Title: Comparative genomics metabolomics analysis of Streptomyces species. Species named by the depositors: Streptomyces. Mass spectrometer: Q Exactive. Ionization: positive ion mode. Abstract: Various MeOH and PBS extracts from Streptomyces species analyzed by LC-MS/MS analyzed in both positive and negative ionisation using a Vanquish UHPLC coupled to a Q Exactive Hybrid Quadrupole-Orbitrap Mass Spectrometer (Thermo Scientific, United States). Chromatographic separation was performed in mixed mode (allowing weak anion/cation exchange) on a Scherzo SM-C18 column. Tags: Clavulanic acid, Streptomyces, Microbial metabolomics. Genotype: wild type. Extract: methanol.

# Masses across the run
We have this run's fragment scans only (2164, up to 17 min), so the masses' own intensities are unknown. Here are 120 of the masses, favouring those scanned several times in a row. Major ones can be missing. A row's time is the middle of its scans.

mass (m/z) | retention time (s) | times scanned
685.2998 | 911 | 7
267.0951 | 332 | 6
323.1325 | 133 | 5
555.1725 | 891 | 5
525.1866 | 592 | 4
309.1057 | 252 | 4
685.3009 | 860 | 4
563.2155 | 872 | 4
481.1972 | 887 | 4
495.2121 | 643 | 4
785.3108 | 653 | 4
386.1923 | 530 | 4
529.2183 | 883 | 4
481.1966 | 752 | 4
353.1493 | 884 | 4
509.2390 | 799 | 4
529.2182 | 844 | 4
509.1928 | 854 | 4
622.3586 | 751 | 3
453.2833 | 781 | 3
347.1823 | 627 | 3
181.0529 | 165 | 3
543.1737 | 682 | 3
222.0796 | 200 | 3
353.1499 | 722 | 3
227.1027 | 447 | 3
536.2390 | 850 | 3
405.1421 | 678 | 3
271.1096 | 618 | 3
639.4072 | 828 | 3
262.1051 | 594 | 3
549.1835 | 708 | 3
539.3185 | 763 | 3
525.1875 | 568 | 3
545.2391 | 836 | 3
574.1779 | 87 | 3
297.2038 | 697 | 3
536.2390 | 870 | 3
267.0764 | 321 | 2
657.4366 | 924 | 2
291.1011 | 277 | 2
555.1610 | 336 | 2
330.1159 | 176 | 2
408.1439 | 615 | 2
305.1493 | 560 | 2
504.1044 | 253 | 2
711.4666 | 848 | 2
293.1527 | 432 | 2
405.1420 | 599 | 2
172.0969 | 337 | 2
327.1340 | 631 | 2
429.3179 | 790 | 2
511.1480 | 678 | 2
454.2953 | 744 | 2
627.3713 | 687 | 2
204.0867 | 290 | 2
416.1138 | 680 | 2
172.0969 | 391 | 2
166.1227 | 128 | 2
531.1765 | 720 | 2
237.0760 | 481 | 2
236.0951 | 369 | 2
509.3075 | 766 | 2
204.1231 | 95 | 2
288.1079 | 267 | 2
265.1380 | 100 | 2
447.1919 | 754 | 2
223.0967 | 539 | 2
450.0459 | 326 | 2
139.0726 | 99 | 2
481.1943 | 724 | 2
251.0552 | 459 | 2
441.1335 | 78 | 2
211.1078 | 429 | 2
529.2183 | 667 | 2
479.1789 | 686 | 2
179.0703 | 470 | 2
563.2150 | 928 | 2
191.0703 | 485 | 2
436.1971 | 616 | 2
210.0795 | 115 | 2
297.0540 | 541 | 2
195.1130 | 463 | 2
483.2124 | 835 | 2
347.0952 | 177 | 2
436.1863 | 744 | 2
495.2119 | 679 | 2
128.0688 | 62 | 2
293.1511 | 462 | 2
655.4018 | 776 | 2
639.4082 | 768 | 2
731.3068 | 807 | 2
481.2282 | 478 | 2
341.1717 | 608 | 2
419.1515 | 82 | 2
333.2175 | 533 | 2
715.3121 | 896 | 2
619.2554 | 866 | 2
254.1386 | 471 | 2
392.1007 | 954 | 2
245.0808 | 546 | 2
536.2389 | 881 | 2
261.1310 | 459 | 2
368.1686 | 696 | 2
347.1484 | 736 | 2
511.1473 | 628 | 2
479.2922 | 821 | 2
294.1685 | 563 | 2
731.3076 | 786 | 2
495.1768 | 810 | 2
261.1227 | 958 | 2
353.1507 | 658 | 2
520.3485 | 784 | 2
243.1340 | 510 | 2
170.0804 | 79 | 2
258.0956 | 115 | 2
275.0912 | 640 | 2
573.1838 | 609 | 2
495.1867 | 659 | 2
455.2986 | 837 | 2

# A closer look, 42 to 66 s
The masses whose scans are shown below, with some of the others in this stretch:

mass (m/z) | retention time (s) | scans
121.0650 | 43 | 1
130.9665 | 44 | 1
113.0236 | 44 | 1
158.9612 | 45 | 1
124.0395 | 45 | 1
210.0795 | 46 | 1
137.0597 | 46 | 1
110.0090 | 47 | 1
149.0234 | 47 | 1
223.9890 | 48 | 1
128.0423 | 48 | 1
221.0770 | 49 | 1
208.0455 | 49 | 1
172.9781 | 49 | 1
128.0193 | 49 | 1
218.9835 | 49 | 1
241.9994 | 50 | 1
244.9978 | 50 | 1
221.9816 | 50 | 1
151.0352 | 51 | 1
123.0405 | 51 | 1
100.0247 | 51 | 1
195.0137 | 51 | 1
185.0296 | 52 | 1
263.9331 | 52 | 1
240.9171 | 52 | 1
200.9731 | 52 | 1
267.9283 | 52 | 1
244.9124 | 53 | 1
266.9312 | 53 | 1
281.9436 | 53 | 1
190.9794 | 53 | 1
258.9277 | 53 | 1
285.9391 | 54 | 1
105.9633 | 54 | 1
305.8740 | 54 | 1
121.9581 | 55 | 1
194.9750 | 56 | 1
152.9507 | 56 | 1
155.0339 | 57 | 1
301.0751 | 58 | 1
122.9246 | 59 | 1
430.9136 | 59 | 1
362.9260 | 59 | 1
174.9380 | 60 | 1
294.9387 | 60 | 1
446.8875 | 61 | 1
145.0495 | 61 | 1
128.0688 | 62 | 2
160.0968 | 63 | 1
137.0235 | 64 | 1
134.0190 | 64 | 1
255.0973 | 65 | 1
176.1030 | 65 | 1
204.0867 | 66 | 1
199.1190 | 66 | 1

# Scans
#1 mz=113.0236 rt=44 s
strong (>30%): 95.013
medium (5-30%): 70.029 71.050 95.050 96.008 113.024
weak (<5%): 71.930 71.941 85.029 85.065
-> Likely 2-Furoic acid, O=C(O)c1ccco1 (C5H4O3, [M+H]+). Likely class: Furans.
Chance of each structure for C5H4O3 [M+H]+: 2-Furoic acid, O=C(O)c1ccco1 0.82; 3-Furoic acid, O=C(O)c1ccoc1 0.03; not listed 0.15
Fragment ions: 95.013 C5H3O2+ loss of H2O; 113.024 C5H5O3+ precursor

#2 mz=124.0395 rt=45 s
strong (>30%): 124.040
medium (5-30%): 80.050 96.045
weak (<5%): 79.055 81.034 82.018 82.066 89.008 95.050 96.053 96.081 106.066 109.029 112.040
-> Ion C6H6NO2+, likely [M+H]+ of C6H5NO2; structure open. Likely class: Pyridines and derivatives.
Chance of each structure for C6H5NO2 [M+H]+: nicotinic acid, O=C(O)c1cccnc1 0.27; Isonicotinic acid, O=C(O)c1ccncc1 0.05; not listed 0.68
Fragment ions: 80.050 C5H6N+ loss of CO2; 81.034 C5H5O+ loss of HNCO; 96.045 C5H6NO+ loss of CO; 124.040 C6H6NO2+ precursor

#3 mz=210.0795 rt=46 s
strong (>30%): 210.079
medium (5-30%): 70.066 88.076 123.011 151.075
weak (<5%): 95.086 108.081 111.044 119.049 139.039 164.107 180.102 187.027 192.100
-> Ion formula probably C7H16NO4S+.

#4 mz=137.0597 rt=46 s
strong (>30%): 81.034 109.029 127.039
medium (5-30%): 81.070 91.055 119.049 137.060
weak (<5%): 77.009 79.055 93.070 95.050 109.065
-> Composition C8H9O2+; not identified further.
Fragment ions: 81.034 C5H5O+ loss of C3H4O; 81.070 C6H9+ loss of C2O2; 91.055 C7H7+ loss of CH2O2; 109.029 C6H5O2+ loss of C2H4; 109.065 C7H9O+ loss of CO; 119.049 C8H7O+ loss of H2O; 137.060 C8H9O2+ precursor

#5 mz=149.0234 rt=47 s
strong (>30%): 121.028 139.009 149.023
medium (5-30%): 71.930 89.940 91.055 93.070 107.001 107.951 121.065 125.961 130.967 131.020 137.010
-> Ion formula probably C8H5O3+. Much of the strong signal is not assigned to this ion.

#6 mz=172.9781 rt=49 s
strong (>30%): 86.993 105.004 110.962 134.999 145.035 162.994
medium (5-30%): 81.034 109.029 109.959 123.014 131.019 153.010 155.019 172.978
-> Unknown.

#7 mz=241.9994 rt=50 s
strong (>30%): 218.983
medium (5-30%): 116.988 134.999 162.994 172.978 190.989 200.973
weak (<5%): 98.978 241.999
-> Reads as inorganic or metal-containing ion.

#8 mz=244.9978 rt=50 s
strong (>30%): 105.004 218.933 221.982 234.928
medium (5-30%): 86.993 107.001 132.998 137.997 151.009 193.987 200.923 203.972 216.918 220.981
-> Reads as inorganic or metal-containing ion. This scan alone may not settle the call.

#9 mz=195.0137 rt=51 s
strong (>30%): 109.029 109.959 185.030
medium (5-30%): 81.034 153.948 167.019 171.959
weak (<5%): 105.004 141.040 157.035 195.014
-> No annotation.

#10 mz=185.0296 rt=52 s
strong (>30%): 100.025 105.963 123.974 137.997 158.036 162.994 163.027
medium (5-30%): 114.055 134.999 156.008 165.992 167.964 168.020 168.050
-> Small ions: 114.055 C5H8NO2+.

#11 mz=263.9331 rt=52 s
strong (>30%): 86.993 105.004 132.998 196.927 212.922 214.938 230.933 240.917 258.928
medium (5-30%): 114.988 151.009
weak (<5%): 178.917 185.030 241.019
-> Reads as inorganic or metal-containing ion.

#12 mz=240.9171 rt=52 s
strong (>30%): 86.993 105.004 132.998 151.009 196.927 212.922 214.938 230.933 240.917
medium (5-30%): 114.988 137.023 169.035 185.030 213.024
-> Mass differences fit CO to 212.922, CO2 to 196.927.

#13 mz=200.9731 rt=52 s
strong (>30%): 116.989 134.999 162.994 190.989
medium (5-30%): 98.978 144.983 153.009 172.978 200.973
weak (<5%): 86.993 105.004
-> Reads as calcium adduct ion (CaC8H3NO3+).

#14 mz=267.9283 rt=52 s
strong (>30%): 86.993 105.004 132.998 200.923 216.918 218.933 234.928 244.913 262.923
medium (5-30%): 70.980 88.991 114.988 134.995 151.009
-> Reads as inorganic or metal-containing ion.

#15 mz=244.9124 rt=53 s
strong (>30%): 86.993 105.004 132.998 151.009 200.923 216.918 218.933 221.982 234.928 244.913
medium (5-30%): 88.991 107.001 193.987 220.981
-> Mass differences fit CO to 216.918, CO2 to 200.923.

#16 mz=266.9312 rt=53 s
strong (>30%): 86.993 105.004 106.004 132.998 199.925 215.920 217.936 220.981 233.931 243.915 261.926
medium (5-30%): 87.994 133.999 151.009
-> Reads as inorganic or metal-containing ion.

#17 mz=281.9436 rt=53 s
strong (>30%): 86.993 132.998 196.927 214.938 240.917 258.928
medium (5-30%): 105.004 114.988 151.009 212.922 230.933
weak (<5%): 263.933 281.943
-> Reads as inorganic or metal-containing ion.

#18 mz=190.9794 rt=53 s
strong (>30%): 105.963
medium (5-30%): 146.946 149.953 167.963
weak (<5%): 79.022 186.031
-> Reads as inorganic or metal-containing ion.

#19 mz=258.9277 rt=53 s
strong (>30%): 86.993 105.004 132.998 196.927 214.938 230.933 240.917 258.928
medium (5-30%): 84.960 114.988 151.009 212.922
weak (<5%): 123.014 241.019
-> Reads as inorganic or metal-containing ion.

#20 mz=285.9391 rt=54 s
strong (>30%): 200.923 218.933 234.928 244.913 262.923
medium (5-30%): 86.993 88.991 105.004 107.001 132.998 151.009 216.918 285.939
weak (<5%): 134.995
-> Reads as inorganic or metal-containing ion.

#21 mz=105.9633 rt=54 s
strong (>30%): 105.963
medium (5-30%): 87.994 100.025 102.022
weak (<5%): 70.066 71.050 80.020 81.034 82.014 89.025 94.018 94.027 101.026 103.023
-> No confident match or formula.

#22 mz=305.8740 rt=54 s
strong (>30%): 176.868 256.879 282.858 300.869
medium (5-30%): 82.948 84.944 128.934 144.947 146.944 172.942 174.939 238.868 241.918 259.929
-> Reads as inorganic or metal-containing ion.

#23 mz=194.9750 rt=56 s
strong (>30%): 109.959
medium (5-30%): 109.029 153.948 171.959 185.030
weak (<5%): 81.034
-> Reads as inorganic or metal-containing ion.

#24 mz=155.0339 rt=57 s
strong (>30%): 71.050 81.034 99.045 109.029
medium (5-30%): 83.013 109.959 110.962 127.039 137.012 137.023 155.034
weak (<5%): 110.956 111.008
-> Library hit: patulin; C7H6O4; [M+H]+; O=C1C=C2C(=CCOC2O)O1. (Organoheterocyclic compounds / Pyrans).
Fragment ions: 71.050 C4H7O+ loss of C3O3; 81.034 C5H5O+ loss of C2H2O3; 83.013 C4H3O2+ loss of C3H4O2; 99.045 C5H7O2+ loss of C2O2; 109.029 C6H5O2+ loss of CH2O2; 111.008 C5H3O3+ loss of C2H4O; 127.039 C6H7O3+ loss of CO; 137.023 C7H5O3+ loss of H2O; 155.034 C7H7O4+ precursor

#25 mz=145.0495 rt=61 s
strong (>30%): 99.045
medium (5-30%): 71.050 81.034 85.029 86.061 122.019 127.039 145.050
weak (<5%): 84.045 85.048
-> Composition C6H9O4+; not identified further.
Fragment ions: 71.050 C4H7O+ loss of C2H2O3; 81.034 C5H5O+ loss of CH2O2 + H2O; 85.029 C4H5O2+ loss of C2H4O2; 99.045 C5H7O2+ loss of CH2O2; 127.039 C6H7O3+ loss of H2O; 145.050 C6H9O4+ precursor

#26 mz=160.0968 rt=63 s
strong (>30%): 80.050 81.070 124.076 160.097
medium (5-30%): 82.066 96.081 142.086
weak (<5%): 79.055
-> Ion C7H14NO3+, likely [M+H]+ of C7H13NO3; structure open.
Fragment ions: 79.055 C6H7+; 80.050 C5H6N+; 81.070 C6H9+ loss of CH5NO3; 82.066 C5H8N+ loss of C2H6O3; 96.081 C6H10N+ loss of CH2O2 + H2O; 124.076 C7H10NO+ loss of 2 H2O; 142.086 C7H12NO2+ loss of H2O; 160.097 C7H14NO3+ precursor

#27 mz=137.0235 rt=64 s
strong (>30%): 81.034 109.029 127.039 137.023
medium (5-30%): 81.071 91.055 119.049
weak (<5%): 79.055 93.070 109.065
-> Composition C7H5O3+; not identified further.
Fragment ions: 81.034 C5H5O+ loss of C2O2; 109.029 C6H5O2+ loss of CO; 137.023 C7H5O3+ precursor

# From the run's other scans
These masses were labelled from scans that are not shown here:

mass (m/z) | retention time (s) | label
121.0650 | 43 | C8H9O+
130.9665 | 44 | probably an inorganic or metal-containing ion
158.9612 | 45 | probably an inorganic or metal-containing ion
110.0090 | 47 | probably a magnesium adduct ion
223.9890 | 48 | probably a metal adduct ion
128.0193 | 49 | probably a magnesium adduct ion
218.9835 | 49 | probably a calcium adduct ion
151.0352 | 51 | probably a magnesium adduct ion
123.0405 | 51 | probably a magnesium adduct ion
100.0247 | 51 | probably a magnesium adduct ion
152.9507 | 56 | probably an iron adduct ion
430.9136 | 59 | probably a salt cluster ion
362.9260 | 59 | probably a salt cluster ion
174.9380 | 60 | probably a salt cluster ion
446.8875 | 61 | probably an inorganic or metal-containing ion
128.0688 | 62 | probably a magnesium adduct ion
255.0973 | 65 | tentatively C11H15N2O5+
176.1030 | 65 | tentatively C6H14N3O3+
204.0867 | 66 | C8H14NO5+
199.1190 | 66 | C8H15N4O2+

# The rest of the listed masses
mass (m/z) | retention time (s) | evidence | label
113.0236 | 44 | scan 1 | likely 2-Furoic acid, C5H4O3 [M+H]+
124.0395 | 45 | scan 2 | probably C6H5NO2 [M+H]+
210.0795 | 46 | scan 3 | tentatively C7H16NO4S+
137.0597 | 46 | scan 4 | C8H9O2+
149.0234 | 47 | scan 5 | tentatively C8H5O3+ (the spectrum may be mixed)
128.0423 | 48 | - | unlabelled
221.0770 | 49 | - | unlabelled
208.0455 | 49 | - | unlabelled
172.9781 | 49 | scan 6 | unlabelled
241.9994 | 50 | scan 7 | probably an inorganic or metal-containing ion
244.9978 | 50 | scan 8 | probably an inorganic or metal-containing ion
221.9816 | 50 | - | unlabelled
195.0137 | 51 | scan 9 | unlabelled
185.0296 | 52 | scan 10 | unlabelled
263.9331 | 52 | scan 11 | probably an inorganic or metal-containing ion
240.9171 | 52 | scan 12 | unlabelled
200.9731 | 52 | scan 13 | probably a calcium adduct ion
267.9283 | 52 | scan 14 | probably an inorganic or metal-containing ion
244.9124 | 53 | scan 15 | unlabelled
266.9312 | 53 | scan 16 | probably an inorganic or metal-containing ion
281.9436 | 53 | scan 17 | probably an inorganic or metal-containing ion
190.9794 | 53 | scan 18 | probably an inorganic or metal-containing ion
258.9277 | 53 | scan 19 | probably an inorganic or metal-containing ion
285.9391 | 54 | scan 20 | probably an inorganic or metal-containing ion
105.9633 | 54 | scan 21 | unlabelled
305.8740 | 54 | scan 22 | probably an inorganic or metal-containing ion
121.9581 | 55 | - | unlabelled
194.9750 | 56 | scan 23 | probably an inorganic or metal-containing ion
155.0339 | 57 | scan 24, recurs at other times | putatively patulin, C7H6O4 [M+H]+ (perhaps background, or a peak's tail)
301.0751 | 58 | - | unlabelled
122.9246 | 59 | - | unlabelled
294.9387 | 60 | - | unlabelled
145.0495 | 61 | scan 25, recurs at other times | C6H9O4+ (perhaps background, or a peak's tail)
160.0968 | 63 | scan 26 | probably C7H13NO3 [M+H]+
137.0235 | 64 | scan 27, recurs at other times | C7H5O3+ (perhaps background, or a peak's tail)
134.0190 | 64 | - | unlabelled